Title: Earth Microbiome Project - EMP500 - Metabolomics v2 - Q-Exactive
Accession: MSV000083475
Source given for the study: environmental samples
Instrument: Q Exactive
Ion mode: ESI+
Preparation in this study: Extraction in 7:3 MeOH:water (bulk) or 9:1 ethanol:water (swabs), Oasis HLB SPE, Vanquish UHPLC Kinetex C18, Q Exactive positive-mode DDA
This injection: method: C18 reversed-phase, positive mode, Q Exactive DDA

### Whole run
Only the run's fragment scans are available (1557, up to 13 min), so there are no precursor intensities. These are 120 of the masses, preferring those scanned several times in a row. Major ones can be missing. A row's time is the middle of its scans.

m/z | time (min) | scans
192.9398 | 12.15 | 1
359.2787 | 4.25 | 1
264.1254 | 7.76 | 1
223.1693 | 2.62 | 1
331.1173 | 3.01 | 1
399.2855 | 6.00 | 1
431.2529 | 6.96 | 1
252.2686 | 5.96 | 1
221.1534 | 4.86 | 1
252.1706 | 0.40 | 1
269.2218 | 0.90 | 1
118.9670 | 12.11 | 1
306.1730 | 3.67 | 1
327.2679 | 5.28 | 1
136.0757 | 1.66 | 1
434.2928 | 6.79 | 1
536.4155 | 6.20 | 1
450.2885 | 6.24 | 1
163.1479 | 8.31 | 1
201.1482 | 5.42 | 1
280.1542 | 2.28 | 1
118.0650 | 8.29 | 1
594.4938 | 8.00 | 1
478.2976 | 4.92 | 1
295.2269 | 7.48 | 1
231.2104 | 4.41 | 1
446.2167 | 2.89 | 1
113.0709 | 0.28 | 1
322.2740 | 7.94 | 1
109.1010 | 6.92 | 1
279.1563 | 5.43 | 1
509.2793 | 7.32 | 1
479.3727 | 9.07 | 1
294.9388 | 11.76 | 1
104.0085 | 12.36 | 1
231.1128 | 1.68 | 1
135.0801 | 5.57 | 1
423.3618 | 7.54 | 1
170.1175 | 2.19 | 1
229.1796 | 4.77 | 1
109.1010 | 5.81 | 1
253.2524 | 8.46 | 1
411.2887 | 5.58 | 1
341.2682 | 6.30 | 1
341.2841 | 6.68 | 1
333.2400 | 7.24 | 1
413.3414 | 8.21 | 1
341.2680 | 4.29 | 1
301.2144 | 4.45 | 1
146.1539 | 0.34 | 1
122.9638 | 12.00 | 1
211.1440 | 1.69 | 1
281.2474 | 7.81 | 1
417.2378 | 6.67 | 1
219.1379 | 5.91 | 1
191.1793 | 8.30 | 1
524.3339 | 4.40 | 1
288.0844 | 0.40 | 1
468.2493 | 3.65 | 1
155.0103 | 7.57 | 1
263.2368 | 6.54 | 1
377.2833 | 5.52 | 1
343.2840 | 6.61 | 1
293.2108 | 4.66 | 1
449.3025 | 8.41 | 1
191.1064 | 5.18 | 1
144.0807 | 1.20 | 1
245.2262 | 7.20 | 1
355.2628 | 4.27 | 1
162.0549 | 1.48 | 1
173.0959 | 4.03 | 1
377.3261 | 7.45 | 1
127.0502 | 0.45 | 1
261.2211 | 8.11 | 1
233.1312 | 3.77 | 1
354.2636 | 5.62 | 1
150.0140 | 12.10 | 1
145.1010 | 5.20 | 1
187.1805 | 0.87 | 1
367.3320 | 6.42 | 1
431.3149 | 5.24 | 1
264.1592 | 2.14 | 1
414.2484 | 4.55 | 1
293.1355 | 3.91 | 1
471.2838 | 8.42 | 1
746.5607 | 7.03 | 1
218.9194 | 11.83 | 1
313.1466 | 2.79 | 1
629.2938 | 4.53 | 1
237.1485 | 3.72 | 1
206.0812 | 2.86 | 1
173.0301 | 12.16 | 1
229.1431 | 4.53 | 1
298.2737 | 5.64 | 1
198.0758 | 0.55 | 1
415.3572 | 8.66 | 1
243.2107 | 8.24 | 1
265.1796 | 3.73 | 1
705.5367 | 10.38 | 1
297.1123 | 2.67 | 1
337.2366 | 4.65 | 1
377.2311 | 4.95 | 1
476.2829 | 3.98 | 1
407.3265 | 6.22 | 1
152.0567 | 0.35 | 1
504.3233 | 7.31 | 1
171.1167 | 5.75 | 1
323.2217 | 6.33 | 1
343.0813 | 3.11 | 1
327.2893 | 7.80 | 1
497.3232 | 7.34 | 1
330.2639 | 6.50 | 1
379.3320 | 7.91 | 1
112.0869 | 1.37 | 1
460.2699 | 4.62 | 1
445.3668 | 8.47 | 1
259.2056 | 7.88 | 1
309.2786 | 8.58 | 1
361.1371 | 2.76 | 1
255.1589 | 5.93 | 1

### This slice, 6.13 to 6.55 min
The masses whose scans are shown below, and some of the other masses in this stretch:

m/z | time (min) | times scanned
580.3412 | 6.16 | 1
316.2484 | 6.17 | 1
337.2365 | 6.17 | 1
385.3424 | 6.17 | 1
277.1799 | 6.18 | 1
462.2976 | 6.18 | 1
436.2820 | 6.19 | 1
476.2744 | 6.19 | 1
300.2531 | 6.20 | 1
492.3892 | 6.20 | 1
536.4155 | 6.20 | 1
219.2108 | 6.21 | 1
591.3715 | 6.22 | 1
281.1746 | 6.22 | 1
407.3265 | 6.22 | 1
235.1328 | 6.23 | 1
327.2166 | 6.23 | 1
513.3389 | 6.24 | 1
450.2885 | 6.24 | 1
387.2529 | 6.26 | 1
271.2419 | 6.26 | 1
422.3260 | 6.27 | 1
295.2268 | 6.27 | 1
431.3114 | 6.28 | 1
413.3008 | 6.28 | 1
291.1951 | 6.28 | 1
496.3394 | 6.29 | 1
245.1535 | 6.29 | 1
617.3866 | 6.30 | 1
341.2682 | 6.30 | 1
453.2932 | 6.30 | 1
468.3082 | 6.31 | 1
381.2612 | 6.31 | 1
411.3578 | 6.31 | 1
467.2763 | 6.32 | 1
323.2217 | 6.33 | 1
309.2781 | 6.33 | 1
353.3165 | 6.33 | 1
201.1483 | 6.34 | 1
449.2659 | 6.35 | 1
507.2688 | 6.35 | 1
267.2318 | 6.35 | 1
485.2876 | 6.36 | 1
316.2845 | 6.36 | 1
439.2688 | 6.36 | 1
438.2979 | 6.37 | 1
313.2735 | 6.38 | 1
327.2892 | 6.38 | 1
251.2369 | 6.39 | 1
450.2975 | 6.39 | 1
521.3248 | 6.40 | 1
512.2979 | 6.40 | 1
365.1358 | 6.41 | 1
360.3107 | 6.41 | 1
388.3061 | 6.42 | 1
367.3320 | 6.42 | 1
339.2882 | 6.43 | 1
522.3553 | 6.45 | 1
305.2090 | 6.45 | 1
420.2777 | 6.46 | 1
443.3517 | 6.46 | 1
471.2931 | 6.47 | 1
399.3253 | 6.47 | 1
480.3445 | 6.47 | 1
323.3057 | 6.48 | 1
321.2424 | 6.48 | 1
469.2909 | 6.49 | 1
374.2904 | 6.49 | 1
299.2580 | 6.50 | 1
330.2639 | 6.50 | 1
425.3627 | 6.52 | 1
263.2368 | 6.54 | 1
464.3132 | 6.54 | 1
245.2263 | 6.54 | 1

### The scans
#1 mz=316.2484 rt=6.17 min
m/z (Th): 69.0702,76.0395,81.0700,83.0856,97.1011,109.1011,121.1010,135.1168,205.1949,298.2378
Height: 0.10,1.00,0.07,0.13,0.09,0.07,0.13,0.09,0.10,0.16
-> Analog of 3-hydroxyhexadecanoyl glycine (CCCCCCCCCCCCCC(O)CC(=O)NCC(=O)O); mass difference -14.0157, -CH2. So [M+H]+ of C17H33NO4. Probably one CH2 fewer (demethylated form or lower homolog); the site is not known.
Annotated peaks: 69.0702 C5H9+ | 76.0395 C2H6NO2+ | 81.0700 C6H9+ | 83.0856 C6H11+ | 97.1011 C7H13+ | 109.1011 C8H13+ | 135.1168 C10H15+ | 205.1949 C15H25+ | 298.2378 C17H32NO3+

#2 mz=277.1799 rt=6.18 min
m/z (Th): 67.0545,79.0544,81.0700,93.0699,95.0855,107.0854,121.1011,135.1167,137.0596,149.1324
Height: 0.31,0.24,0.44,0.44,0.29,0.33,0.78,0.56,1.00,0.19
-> The ion is C17H25O3+.
Annotated peaks: 67.0545 C5H7+ | 79.0544 C6H7+ | 81.0700 C6H9+ | 93.0699 C7H9+ | 95.0855 C7H11+ | 107.0854 C8H11+ | 135.1167 C10H15+ | 137.0596 C8H9O2+ | 149.1324 C11H17+
Structure candidates for C17H24O3 [M+H]+, most likely first: shogaol, CCCCCC=CC(=O)CCc1ccc(O)c(OC)c1, p=0.17 | something else, p=0.83

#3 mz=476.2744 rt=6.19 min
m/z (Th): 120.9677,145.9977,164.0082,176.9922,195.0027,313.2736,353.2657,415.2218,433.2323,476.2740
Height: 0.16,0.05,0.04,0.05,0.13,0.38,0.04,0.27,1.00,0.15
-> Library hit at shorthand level: LPE 16:0 | C21H44NO7P | [M+Na]+. Class: lysophosphatidylethanolamine.
Annotated peaks: 120.9677 C2H2O4P+ | 145.9977 C2H6NNaO3P+ | 164.0082 C2H8NNaO4P+ | 176.9922 C3H7NaO5P+ | 195.0027 C3H9NaO6P+ | 313.2736 C19H37O3+ | 353.2657 C19H38NaO4+ | 415.2218 C19H37NaO6P+ | 433.2323 C19H39NaO7P+ | 476.2740 C21H44NNaO7P+ (precursor)

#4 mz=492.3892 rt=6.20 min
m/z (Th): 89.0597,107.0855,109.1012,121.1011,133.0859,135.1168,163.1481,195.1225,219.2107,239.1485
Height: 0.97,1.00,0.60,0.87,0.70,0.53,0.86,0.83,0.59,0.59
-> C26H54NO7+; most likely C26H50O7 as [M+NH4]+. No structure assigned.
Annotated peaks: 107.0855 C8H11+ | 109.1012 C8H13+ | 135.1168 C10H15+ | 163.1481 C12H19+ | 195.1225 C8H19O5+ | 219.2107 C16H27+ | 239.1485 C10H23O6+

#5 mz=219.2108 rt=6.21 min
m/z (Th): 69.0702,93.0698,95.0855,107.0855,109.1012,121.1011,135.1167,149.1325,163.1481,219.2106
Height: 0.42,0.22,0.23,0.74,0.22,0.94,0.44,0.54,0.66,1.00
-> The ion is C16H27+.
Annotated peaks: 69.0702 C5H9+ | 93.0698 C7H9+ | 95.0855 C7H11+ | 107.0855 C8H11+ | 109.1012 C8H13+ | 135.1167 C10H15+ | 149.1325 C11H17+ | 163.1481 C12H19+ | 219.2106 C16H27+ (precursor)

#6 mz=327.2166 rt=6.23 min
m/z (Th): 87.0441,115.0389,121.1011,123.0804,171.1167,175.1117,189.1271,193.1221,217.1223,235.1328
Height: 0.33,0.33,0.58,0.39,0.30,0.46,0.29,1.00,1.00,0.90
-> Ion formula probably C18H31O5+. Another ion of the same compound would help confirm this.
Annotated peaks: 87.0441 C4H7O2+ | 115.0389 C5H7O3+ | 123.0804 C8H11O+ | 171.1167 C13H15+ | 175.1117 C12H15O+ | 193.1221 C12H17O2+

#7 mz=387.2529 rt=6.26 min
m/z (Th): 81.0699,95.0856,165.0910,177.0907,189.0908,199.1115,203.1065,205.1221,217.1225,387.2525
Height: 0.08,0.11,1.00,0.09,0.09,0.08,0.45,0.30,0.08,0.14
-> The ion is C24H35O4+. Likely class: Prenol lipids.
Annotated peaks: 81.0699 C6H9+ | 95.0856 C7H11+ | 165.0910 C10H13O2+ | 177.0907 C11H13O2+ | 189.0908 C12H13O2+ | 199.1115 C14H15O+ | 203.1065 C13H15O2+ | 205.1221 C13H17O2+ | 217.1225 C14H17O2+ | 387.2525 C24H35O4+ (precursor)

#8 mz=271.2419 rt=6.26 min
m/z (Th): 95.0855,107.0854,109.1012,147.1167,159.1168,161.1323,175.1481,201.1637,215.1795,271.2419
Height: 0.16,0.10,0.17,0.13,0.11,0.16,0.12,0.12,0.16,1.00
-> The ion is C20H31+.
Annotated peaks: 95.0855 C7H11+ | 107.0854 C8H11+ | 109.1012 C8H13+ | 147.1167 C11H15+ | 159.1168 C12H15+ | 161.1323 C12H17+ | 175.1481 C13H19+ | 201.1637 C15H21+ | 215.1795 C16H23+ | 271.2419 C20H31+ (precursor)

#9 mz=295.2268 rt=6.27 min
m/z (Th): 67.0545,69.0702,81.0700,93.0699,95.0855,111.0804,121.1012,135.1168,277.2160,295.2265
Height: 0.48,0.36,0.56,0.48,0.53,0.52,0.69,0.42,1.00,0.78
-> The ion is C18H31O3+.
Annotated peaks: 67.0545 C5H7+ | 69.0702 C5H9+ | 81.0700 C6H9+ | 93.0699 C7H9+ | 95.0855 C7H11+ | 111.0804 C7H11O+ | 135.1168 C10H15+ | 277.2160 C18H29O2+ | 295.2265 C18H31O3+ (precursor)

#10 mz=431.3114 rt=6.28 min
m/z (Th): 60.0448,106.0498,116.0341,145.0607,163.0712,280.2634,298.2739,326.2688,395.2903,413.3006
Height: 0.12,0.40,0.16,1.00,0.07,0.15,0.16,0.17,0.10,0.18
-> C22H43N2O6+; most likely C22H42N2O6 as [M+H]+. No structure assigned. Likely class: Carboxylic acids and derivatives.
Annotated peaks: 60.0448 C2H6NO+ | 106.0498 C3H8NO3+ | 116.0341 C4H6NO3+ | 145.0607 C5H9N2O3+ | 163.0712 C5H11N2O4+ | 280.2634 C18H34NO+ | 298.2739 C18H36NO2+ | 326.2688 C19H36NO3+ | 395.2903 C22H39N2O4+ | 413.3006 C22H41N2O5+

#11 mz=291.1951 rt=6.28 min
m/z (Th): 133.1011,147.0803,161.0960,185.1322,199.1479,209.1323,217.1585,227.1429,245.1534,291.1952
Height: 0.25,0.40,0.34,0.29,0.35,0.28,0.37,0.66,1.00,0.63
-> The ion is C18H27O3+.
Annotated peaks: 133.1011 C10H13+ | 147.0803 C10H11O+ | 161.0960 C11H13O+ | 185.1322 C14H17+ | 199.1479 C15H19+ | 209.1323 C16H17+ | 217.1585 C15H21O+ | 227.1429 C16H19O+ | 245.1534 C16H21O2+ | 291.1952 C18H27O3+ (precursor)
Structure candidates for C18H28O4 [M+H-H2O]+, most likely first: CCOC(=O)CCCCCCC(O)C=CC1C=CC(=O)C1C, p=0.15 | CCOC(=O)CCCCCCC1C(=O)C=CC1C=CC(C)O, p=0.13 | something else, p=0.72

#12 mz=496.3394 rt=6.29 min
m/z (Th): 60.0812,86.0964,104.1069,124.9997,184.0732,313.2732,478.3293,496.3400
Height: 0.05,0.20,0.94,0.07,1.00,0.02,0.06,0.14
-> [M+H]+ of LPC 16:0, C24H50NO7P (rule-based lipid annotation).
Annotated peaks: 60.0812 C3H10N+ | 86.0964 C5H12N+ | 104.1069 C5H14NO+ | 124.9997 C2H6O4P+ | 184.0732 C5H15NO4P+ | 478.3293 C24H49NO6P+ | 496.3400 C24H51NO7P+ (precursor)

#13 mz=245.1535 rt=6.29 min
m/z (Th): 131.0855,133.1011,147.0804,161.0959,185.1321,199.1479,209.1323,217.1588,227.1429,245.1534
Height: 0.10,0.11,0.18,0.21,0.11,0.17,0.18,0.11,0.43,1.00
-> The ion is C16H21O2+.
Annotated peaks: 131.0855 C10H11+ | 133.1011 C10H13+ | 147.0804 C10H11O+ | 161.0959 C11H13O+ | 185.1321 C14H17+ | 199.1479 C15H19+ | 209.1323 C16H17+ | 217.1588 C15H21O+ | 227.1429 C16H19O+ | 245.1534 C16H21O2+ (precursor)

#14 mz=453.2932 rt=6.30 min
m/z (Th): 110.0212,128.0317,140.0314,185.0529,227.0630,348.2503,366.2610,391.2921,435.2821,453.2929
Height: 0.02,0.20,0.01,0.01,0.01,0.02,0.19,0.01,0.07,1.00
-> Comes out with scan 10, and together they fit one molecule, C22H42N2O6, as [M+H]+ there and [M+Na]+ here. So this ion is probably C22H42N2NaO6+.
Annotated peaks: 110.0212 C3H5NNaO2+ | 128.0317 C3H7NNaO3+ | 140.0314 C4H7NNaO3+ | 348.2503 C19H35NNaO3+ | 366.2610 C19H37NNaO4+ | 435.2821 C22H40N2NaO5+ | 453.2929 C22H42N2NaO6+ (precursor)
Structure candidates for C22H42N2O6 [M+Na]+, most likely first: N-3-hydroxy-13-methyl-hexadecanoyl glycyl-serine, CC(C)CCCCCCCCCCCC(O)CC(=O)NCC(=O)NC(CO)C(=O)O, p=0.44 | CCCCCCCCCCCCCCC(O)CC(=O)NCC(=O)NC(CO)C(=O)O (in silico), p=0.05 | something else, p=0.51

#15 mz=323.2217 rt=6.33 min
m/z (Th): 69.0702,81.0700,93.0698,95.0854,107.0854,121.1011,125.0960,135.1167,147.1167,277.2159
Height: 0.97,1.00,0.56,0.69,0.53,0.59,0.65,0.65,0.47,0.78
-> The ion is C19H31O4+.
Annotated peaks: 69.0702 C5H9+ | 81.0700 C6H9+ | 93.0698 C7H9+ | 95.0854 C7H11+ | 107.0854 C8H11+ | 125.0960 C8H13O+ | 135.1167 C10H15+ | 147.1167 C11H15+ | 277.2159 C18H29O2+

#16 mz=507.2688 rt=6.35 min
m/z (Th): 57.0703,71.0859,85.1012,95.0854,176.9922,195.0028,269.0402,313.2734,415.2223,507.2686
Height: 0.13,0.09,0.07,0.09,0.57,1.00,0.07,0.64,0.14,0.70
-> [M+Na]+ of LPG 16:0, C22H45O9P.
Annotated peaks: 57.0703 C4H9+ | 71.0859 C5H11+ | 85.1012 C6H13+ | 95.0854 C7H11+ | 176.9922 C3H7NaO5P+ | 195.0028 C3H9NaO6P+ | 269.0402 C6H15NaO8P+ | 313.2734 C19H37O3+ | 415.2223 C19H37NaO6P+ | 507.2686 C22H45NaO9P+ (precursor)

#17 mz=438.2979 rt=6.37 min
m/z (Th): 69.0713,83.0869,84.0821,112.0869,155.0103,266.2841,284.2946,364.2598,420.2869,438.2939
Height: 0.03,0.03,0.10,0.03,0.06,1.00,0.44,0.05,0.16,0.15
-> [M+H]+ of LPE O-16:1, C21H44NO6P; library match, given at the level the spectrum supports. Class: ether lysophosphatidylethanolamine.
Annotated peaks: 155.0103 C3H8O5P+ | 266.2841 C18H36N+ | 284.2946 C18H38NO+ | 364.2598 C18H39NO4P+ | 420.2869 C21H43NO5P+ | 438.2939 C21H45NO6P+ (precursor)

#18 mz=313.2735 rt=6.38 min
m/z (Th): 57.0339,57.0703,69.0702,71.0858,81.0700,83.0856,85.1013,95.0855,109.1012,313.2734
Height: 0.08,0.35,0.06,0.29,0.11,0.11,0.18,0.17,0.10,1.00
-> The ion is C19H37O3+. Likely class: Glycerolipids.
Annotated peaks: 57.0339 C3H5O+ | 57.0703 C4H9+ | 69.0702 C5H9+ | 71.0858 C5H11+ | 81.0700 C6H9+ | 83.0856 C6H11+ | 85.1013 C6H13+ | 95.0855 C7H11+ | 109.1012 C8H13+ | 313.2734 C19H37O3+ (precursor)

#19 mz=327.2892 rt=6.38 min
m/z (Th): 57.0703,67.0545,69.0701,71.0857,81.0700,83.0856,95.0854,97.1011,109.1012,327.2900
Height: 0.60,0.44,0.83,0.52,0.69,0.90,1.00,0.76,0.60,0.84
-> Precursor ion composition C20H39O3+; no structure assigned.
Annotated peaks: 57.0703 C4H9+ | 67.0545 C5H7+ | 69.0701 C5H9+ | 71.0857 C5H11+ | 81.0700 C6H9+ | 83.0856 C6H11+ | 95.0854 C7H11+ | 97.1011 C7H13+ | 109.1012 C8H13+ | 327.2900 C20H39O3+ (precursor)

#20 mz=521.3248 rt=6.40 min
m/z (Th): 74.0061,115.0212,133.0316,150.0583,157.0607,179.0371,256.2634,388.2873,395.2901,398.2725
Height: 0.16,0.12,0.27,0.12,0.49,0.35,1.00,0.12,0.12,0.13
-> C25H49N2O7S+; most likely C25H48N2O7S as [M+H]+. No structure assigned.
Annotated peaks: 74.0061 C2H4NS+ | 115.0212 C5H7OS+ | 133.0316 C5H9O2S+ | 150.0583 C5H12NO2S+ | 157.0607 C6H9N2O3+ | 179.0371 C6H11O4S+ | 256.2634 C16H34NO+ | 388.2873 C21H42NO3S+ | 395.2901 C22H39N2O4+ | 398.2725 C22H40NO3S+
Structure candidates for C25H48N2O7S [M+H]+, most likely first: CCCCCCCCCCCCCCCC(=O)NC(CSCC(O)CO)C(=O)NC(CO)C(=O)O, p=0.48 | CCCCCCCCCCCCCCCC(=O)OC(CO)CSCC(N)C(=O)NC(CO)C(=O)O, p=0.07 | CCCCCCCCCCCCCCCC(=O)OCC(O)CSCC(N)C(=O)NC(CO)C(=O)O, p=0.06 | something else, p=0.39

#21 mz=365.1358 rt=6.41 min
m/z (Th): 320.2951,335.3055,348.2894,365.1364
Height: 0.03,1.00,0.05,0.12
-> Ion formula probably C20H22NaO5+. This scan alone may not settle the call. Much of the strong signal is not assigned to this ion.

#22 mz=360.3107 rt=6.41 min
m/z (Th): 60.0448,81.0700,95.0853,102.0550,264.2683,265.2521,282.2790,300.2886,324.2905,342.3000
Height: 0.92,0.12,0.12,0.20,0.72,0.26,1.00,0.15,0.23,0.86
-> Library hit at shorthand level: Cer 20:0;O3 | C20H41NO4 | [M+H]+. Only the total of carbons and double bonds is known. (ceramide).
Annotated peaks: 60.0448 C2H6NO+ | 81.0700 C6H9+ | 95.0853 C7H11+ | 102.0550 C4H8NO2+ | 264.2683 C18H34N+ | 265.2521 C18H33O+ | 282.2790 C18H36NO+ | 300.2886 C18H38NO2+ | 324.2905 C20H38NO2+ | 342.3000 C20H40NO3+

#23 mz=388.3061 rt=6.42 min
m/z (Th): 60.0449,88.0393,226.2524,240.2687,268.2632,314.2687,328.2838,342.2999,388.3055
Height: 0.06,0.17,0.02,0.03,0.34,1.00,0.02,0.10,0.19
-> Ion formula probably C21H42NO5+.
Annotated peaks: 60.0449 C2H6NO+ | 88.0393 C3H6NO2+ | 268.2632 C17H34NO+ | 314.2687 C18H36NO3+ | 342.2999 C20H40NO3+ | 388.3055 C21H42NO5+ (precursor)

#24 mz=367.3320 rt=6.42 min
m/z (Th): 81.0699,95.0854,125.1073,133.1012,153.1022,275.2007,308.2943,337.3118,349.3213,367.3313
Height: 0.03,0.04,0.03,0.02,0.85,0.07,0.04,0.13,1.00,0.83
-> Ion formula probably C22H43N2O2+. Another ion of the same compound would help confirm this.
Annotated peaks: 153.1022 C8H13N2O+ | 308.2943 C20H38NO+ | 349.3213 C22H41N2O+ | 367.3313 C22H43N2O2+ (precursor)

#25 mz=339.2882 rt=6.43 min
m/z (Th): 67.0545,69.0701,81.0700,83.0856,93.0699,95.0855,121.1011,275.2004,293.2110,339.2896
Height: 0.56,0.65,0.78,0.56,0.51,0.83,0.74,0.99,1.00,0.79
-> The ion is C21H39O3+. Likely class: Glycerolipids.
Annotated peaks: 67.0545 C5H7+ | 69.0701 C5H9+ | 81.0700 C6H9+ | 83.0856 C6H11+ | 93.0699 C7H9+ | 95.0855 C7H11+ | 339.2896 C21H39O3+ (precursor)

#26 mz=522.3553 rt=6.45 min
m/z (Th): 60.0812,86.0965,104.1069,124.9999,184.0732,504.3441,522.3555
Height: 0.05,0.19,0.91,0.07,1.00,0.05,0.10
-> Fragments are those of a lysophosphatidylcholine. Mass fits LPC 18:1, C26H52NO7P, as [M+H]+. Double-bond position and branching are not determined.
Annotated peaks: 60.0812 C3H10N+ | 86.0965 C5H12N+ | 104.1069 C5H14NO+ | 124.9999 C2H6O4P+ | 184.0732 C5H15NO4P+ | 504.3441 C26H51NO6P+ | 522.3555 C26H53NO7P+ (precursor)

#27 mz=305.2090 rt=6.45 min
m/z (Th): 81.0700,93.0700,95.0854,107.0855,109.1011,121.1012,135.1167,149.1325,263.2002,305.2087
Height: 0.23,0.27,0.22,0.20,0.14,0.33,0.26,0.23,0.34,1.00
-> The ion is C17H30NaO3+. Another ion of the same compound would help confirm this.
Annotated peaks: 81.0700 C6H9+ | 93.0700 C7H9+ | 95.0854 C7H11+ | 107.0855 C8H11+ | 109.1011 C8H13+ | 135.1167 C10H15+ | 149.1325 C11H17+ | 263.2002 C17H27O2+ | 305.2087 C17H30NaO3+ (precursor)

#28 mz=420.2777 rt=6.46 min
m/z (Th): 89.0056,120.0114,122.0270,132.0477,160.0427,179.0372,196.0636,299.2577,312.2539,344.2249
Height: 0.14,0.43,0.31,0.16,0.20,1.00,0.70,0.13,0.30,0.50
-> C21H42NO5S+; most likely C21H41NO5S as [M+H]+. No structure assigned. Likely class: Carboxylic acids and derivatives.
Annotated peaks: 89.0056 C3H5OS+ | 120.0114 C3H6NO2S+ | 122.0270 C3H8NO2S+ | 132.0477 C5H10NOS+ | 160.0427 C6H10NO2S+ | 179.0372 C6H11O4S+ | 196.0636 C6H14NO4S+ | 299.2577 C18H35O3+ | 312.2539 C18H34NO3+ | 344.2249 C18H34NO3S+
Structure candidates for C21H41NO5S [M+H]+, most likely first: CCCCCCCCCCCCCCC(=O)NC(CSCC(O)CO)C(=O)O (in silico), p=0.23 | something else, p=0.77

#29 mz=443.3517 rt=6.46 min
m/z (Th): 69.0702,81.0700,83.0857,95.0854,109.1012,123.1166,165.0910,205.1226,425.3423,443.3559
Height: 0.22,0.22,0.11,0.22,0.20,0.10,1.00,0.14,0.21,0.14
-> The ion is C29H47O3+. Likely class: Prenol lipids.
Annotated peaks: 69.0702 C5H9+ | 81.0700 C6H9+ | 83.0857 C6H11+ | 95.0854 C7H11+ | 109.1012 C8H13+ | 123.1166 C9H15+ | 165.0910 C10H13O2+ | 205.1226 C13H17O2+ | 425.3423 C29H45O2+ | 443.3559 C29H47O3+ (precursor)
Structure candidates, most likely first: 13'-carboxy-alpha-tocopherol, Cc1c(C)c2c(c(C)c1O)CCC(C)(CCCC(C)CCCC(C)CCCC(C)C(=O)O)O2 as [M+H-H2O]+, p=0.17 | CC(C)=CCCC(C)=CCCC(C)=CCCC(C)(O)CCc1c(C)c(O)c(C)c(C)c1O as [M+H]+, p=0.06 | CC(C=O)=CCCC(C)CCCC(C)CCCC1(C)CCc2c(C)c(O)c(C)c(C)c2O1 as [M+H]+ (in silico), p=0.04 | something else, p=0.73

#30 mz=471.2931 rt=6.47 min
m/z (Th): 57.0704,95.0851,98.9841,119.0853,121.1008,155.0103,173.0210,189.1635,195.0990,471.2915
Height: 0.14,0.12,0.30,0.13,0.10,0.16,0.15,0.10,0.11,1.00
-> Small ions: 119.0853 C9H11+, 95.0851 C7H11+.

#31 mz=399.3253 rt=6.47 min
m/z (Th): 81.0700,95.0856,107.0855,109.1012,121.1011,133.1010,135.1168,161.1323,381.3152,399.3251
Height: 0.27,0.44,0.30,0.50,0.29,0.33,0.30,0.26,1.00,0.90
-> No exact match. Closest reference: 24(S)-hydroxycholesterol, CC(C)C(O)CCC(C)C1CCC2C3CC=C4CC(O)CCC4(C)C3CCC12C ([M+H-H2O]+ 385.3465), shifted by +13.9793 (+O -H2). Ion formula C27H43O2+. Suggests CH2 oxidized to a carbonyl. Treat the relationship as a lead only.
Annotated peaks: 81.0700 C6H9+ | 95.0856 C7H11+ | 107.0855 C8H11+ | 109.1012 C8H13+ | 133.1010 C10H13+ | 135.1168 C10H15+ | 161.1323 C12H17+ | 381.3152 C27H41O+ | 399.3251 C27H43O2+ (precursor)

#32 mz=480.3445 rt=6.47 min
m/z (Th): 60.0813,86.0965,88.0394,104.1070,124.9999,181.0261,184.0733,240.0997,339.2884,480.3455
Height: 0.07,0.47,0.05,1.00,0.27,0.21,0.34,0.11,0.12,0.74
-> C24H51NO6P+; most likely C24H50NO6P as [M+H]+. No structure assigned. Likely class: Glycerophospholipids.
Annotated peaks: 60.0813 C3H10N+ | 86.0965 C5H12N+ | 88.0394 C3H6NO2+ | 104.1070 C5H14NO+ | 124.9999 C2H6O4P+ | 181.0261 C5H10O5P+ | 184.0733 C5H15NO4P+ | 240.0997 C8H19NO5P+ | 339.2884 C21H39O3+ | 480.3455 C24H51NO6P+ (precursor)

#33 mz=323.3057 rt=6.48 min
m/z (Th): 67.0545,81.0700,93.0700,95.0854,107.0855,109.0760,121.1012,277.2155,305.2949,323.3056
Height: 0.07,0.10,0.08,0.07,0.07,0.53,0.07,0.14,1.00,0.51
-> The ion is C20H39N2O+.
Annotated peaks: 67.0545 C5H7+ | 81.0700 C6H9+ | 93.0700 C7H9+ | 95.0854 C7H11+ | 107.0855 C8H11+ | 109.0760 C6H9N2+ | 305.2949 C20H37N2+ | 323.3056 C20H39N2O+ (precursor)

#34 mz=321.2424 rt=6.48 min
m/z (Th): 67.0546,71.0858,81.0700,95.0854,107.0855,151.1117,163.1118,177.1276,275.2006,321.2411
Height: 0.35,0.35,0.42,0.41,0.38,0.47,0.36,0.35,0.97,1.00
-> C20H33O3+; most likely C20H32O3 as [M+H]+. No structure assigned.
Annotated peaks: 67.0546 C5H7+ | 71.0858 C5H11+ | 81.0700 C6H9+ | 95.0854 C7H11+ | 107.0855 C8H11+ | 151.1117 C10H15O+ | 163.1118 C11H15O+ | 177.1276 C12H17O+ | 275.2006 C18H27O2+ | 321.2411 C20H33O3+ (precursor)

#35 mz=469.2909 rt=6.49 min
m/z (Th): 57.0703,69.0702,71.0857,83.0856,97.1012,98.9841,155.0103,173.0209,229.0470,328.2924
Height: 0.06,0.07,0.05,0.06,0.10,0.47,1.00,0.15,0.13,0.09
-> [M+H]+ of LPG O-16:1, C22H45O8P.
Annotated peaks: 57.0703 C4H9+ | 69.0702 C5H9+ | 71.0857 C5H11+ | 83.0856 C6H11+ | 97.1012 C7H13+ | 98.9841 H4O4P+ | 155.0103 C3H8O5P+ | 173.0209 C3H10O6P+ | 229.0470 C6H14O7P+

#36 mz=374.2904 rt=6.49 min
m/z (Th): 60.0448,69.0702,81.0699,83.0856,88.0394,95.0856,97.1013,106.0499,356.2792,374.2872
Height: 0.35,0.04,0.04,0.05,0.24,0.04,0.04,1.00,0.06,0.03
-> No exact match. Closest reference: 3-hydroxyhexadecanoyl serine, CCCCCCCCCCCCCC(O)CC(=O)NC(CO)C(=O)O ([M+H]+ 360.2744), shifted by +14.0157 (+CH2). Formula C20H39NO5, [M+H]+. Most simply one more CH2 (methylated form or homolog), position undetermined.
Annotated peaks: 60.0448 C2H6NO+ | 69.0702 C5H9+ | 81.0699 C6H9+ | 83.0856 C6H11+ | 88.0394 C3H6NO2+ | 95.0856 C7H11+ | 97.1013 C7H13+ | 106.0499 C3H8NO3+ | 356.2792 C20H38NO4+ | 374.2872 C20H40NO5+ (precursor)

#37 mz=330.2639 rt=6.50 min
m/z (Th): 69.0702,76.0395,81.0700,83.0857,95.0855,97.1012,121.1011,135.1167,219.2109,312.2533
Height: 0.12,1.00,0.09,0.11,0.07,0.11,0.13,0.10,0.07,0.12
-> 3-hydroxyhexadecanoyl glycine, C18H35NO4, [M+H]+, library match (level 2). SMILES C(CCCCCCCCCCCC)C(O)CC(=O)NCC(=O)O Branching and double-bond position are not determined by this spectrum. (Organic acids and derivatives / Carboxylic acids and derivatives).
Annotated peaks: 69.0702 C5H9+ | 76.0395 C2H6NO2+ | 81.0700 C6H9+ | 83.0857 C6H11+ | 95.0855 C7H11+ | 97.1012 C7H13+ | 135.1167 C10H15+ | 219.2109 C16H27+ | 312.2533 C18H34NO3+

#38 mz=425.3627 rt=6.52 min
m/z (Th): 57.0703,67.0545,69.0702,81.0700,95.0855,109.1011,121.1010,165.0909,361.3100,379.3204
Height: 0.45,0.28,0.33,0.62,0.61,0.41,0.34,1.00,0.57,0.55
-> The ion is C26H49O4+.
Annotated peaks: 57.0703 C4H9+ | 67.0545 C5H7+ | 69.0702 C5H9+ | 81.0700 C6H9+ | 95.0855 C7H11+ | 109.1011 C8H13+ | 165.0909 C10H13O2+ | 361.3100 C24H41O2+ | 379.3204 C24H43O3+

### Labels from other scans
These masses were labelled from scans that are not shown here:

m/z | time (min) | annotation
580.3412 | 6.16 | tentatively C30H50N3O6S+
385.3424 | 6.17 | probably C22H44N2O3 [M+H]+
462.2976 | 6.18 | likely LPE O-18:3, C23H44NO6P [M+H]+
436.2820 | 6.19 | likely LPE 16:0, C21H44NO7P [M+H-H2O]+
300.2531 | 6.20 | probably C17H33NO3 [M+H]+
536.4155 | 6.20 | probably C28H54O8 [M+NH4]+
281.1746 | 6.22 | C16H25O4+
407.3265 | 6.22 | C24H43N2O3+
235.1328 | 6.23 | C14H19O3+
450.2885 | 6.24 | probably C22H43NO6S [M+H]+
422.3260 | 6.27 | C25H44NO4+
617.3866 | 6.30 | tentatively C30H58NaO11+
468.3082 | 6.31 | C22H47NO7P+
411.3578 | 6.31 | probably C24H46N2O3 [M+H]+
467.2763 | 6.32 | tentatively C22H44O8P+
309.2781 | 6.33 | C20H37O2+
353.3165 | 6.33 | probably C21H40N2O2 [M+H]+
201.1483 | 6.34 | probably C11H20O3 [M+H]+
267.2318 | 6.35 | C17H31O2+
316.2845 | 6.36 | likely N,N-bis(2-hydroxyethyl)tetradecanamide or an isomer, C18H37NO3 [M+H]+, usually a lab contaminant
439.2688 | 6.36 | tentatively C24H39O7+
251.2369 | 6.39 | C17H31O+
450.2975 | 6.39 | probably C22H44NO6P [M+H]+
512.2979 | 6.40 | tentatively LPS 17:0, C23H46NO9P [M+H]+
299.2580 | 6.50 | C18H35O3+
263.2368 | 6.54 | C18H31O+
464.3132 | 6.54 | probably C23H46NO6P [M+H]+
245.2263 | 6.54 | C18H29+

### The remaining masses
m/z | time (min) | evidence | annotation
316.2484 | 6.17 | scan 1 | probably C17H33NO4 [M+H]+
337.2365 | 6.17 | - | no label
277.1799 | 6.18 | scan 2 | C17H25O3+
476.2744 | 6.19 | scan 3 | putatively LPE 16:0, C21H44NO7P [M+Na]+
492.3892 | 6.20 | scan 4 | probably C26H50O7 [M+NH4]+
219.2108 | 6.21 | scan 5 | C16H27+
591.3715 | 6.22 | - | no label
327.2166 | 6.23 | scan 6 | tentatively C18H31O5+
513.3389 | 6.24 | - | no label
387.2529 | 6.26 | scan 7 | C24H35O4+
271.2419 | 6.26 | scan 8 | C20H31+
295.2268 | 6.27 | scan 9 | C18H31O3+
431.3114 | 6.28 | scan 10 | probably C22H42N2O6 [M+H]+
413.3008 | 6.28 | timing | probably [M+H-H2O]+ of the molecule that gives 431.3114 (C22H42N2O6)
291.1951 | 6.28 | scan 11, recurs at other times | C18H27O3+ (perhaps background, or a peak's tail)
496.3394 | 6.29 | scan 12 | LPC 16:0, C24H50NO7P [M+H]+
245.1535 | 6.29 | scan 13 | C16H21O2+
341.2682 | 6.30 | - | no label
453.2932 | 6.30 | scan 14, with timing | probably [M+Na]+ of the molecule that gives 431.3114 (C22H42N2O6)
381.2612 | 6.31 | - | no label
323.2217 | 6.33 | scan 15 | C19H31O4+
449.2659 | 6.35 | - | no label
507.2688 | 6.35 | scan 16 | LPG 16:0, C22H45O9P [M+Na]+
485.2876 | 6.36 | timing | probably [M+H]+ of the molecule that gives 507.2688 (LPG 16:0)
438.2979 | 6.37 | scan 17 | putatively LPE O-16:1, C21H44NO6P [M+H]+
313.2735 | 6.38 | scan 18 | C19H37O3+
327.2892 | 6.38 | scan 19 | C20H39O3+
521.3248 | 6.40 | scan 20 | probably C25H48N2O7S [M+H]+
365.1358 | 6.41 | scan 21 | tentatively C20H22NaO5+ (the spectrum may be mixed)
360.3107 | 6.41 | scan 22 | putatively Cer 20:0;O3, C20H41NO4 [M+H]+
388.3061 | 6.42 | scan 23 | tentatively C21H42NO5+
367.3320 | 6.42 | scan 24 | tentatively C22H43N2O2+
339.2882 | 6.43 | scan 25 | C21H39O3+
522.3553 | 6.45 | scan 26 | LPC 18:1, C26H52NO7P [M+H]+
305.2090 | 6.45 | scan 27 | probably C17H30NaO3+
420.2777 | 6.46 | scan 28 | probably C21H41NO5S [M+H]+
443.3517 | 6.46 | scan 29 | C29H47O3+
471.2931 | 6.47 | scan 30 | no label
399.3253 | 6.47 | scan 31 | C27H43O2+
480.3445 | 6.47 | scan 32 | probably C24H50NO6P [M+H]+
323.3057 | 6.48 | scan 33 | C20H39N2O+
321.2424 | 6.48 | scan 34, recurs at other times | probably C20H32O3 [M+H]+ (perhaps background, or a peak's tail)
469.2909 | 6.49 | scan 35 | LPG O-16:1, C22H45O8P [M+H]+
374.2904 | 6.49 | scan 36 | probably C20H39NO5 [M+H]+
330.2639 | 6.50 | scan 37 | putatively 3-hydroxyhexadecanoyl glycine or an isomer, C18H35NO4 [M+H]+
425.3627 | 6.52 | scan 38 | C26H49O4+

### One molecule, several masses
- At 6.28 min, 3 masses probably come from one molecule, C22H42N2O6: 431.3114 [M+H]+, 453.2932 [M+Na]+ and 413.3008 [M+H-H2O]+.
- At 6.35 min, 2 masses probably come from one molecule, LPG 16:0 (C22H45O9P): 507.2688 [M+Na]+ and 485.2876 [M+H]+.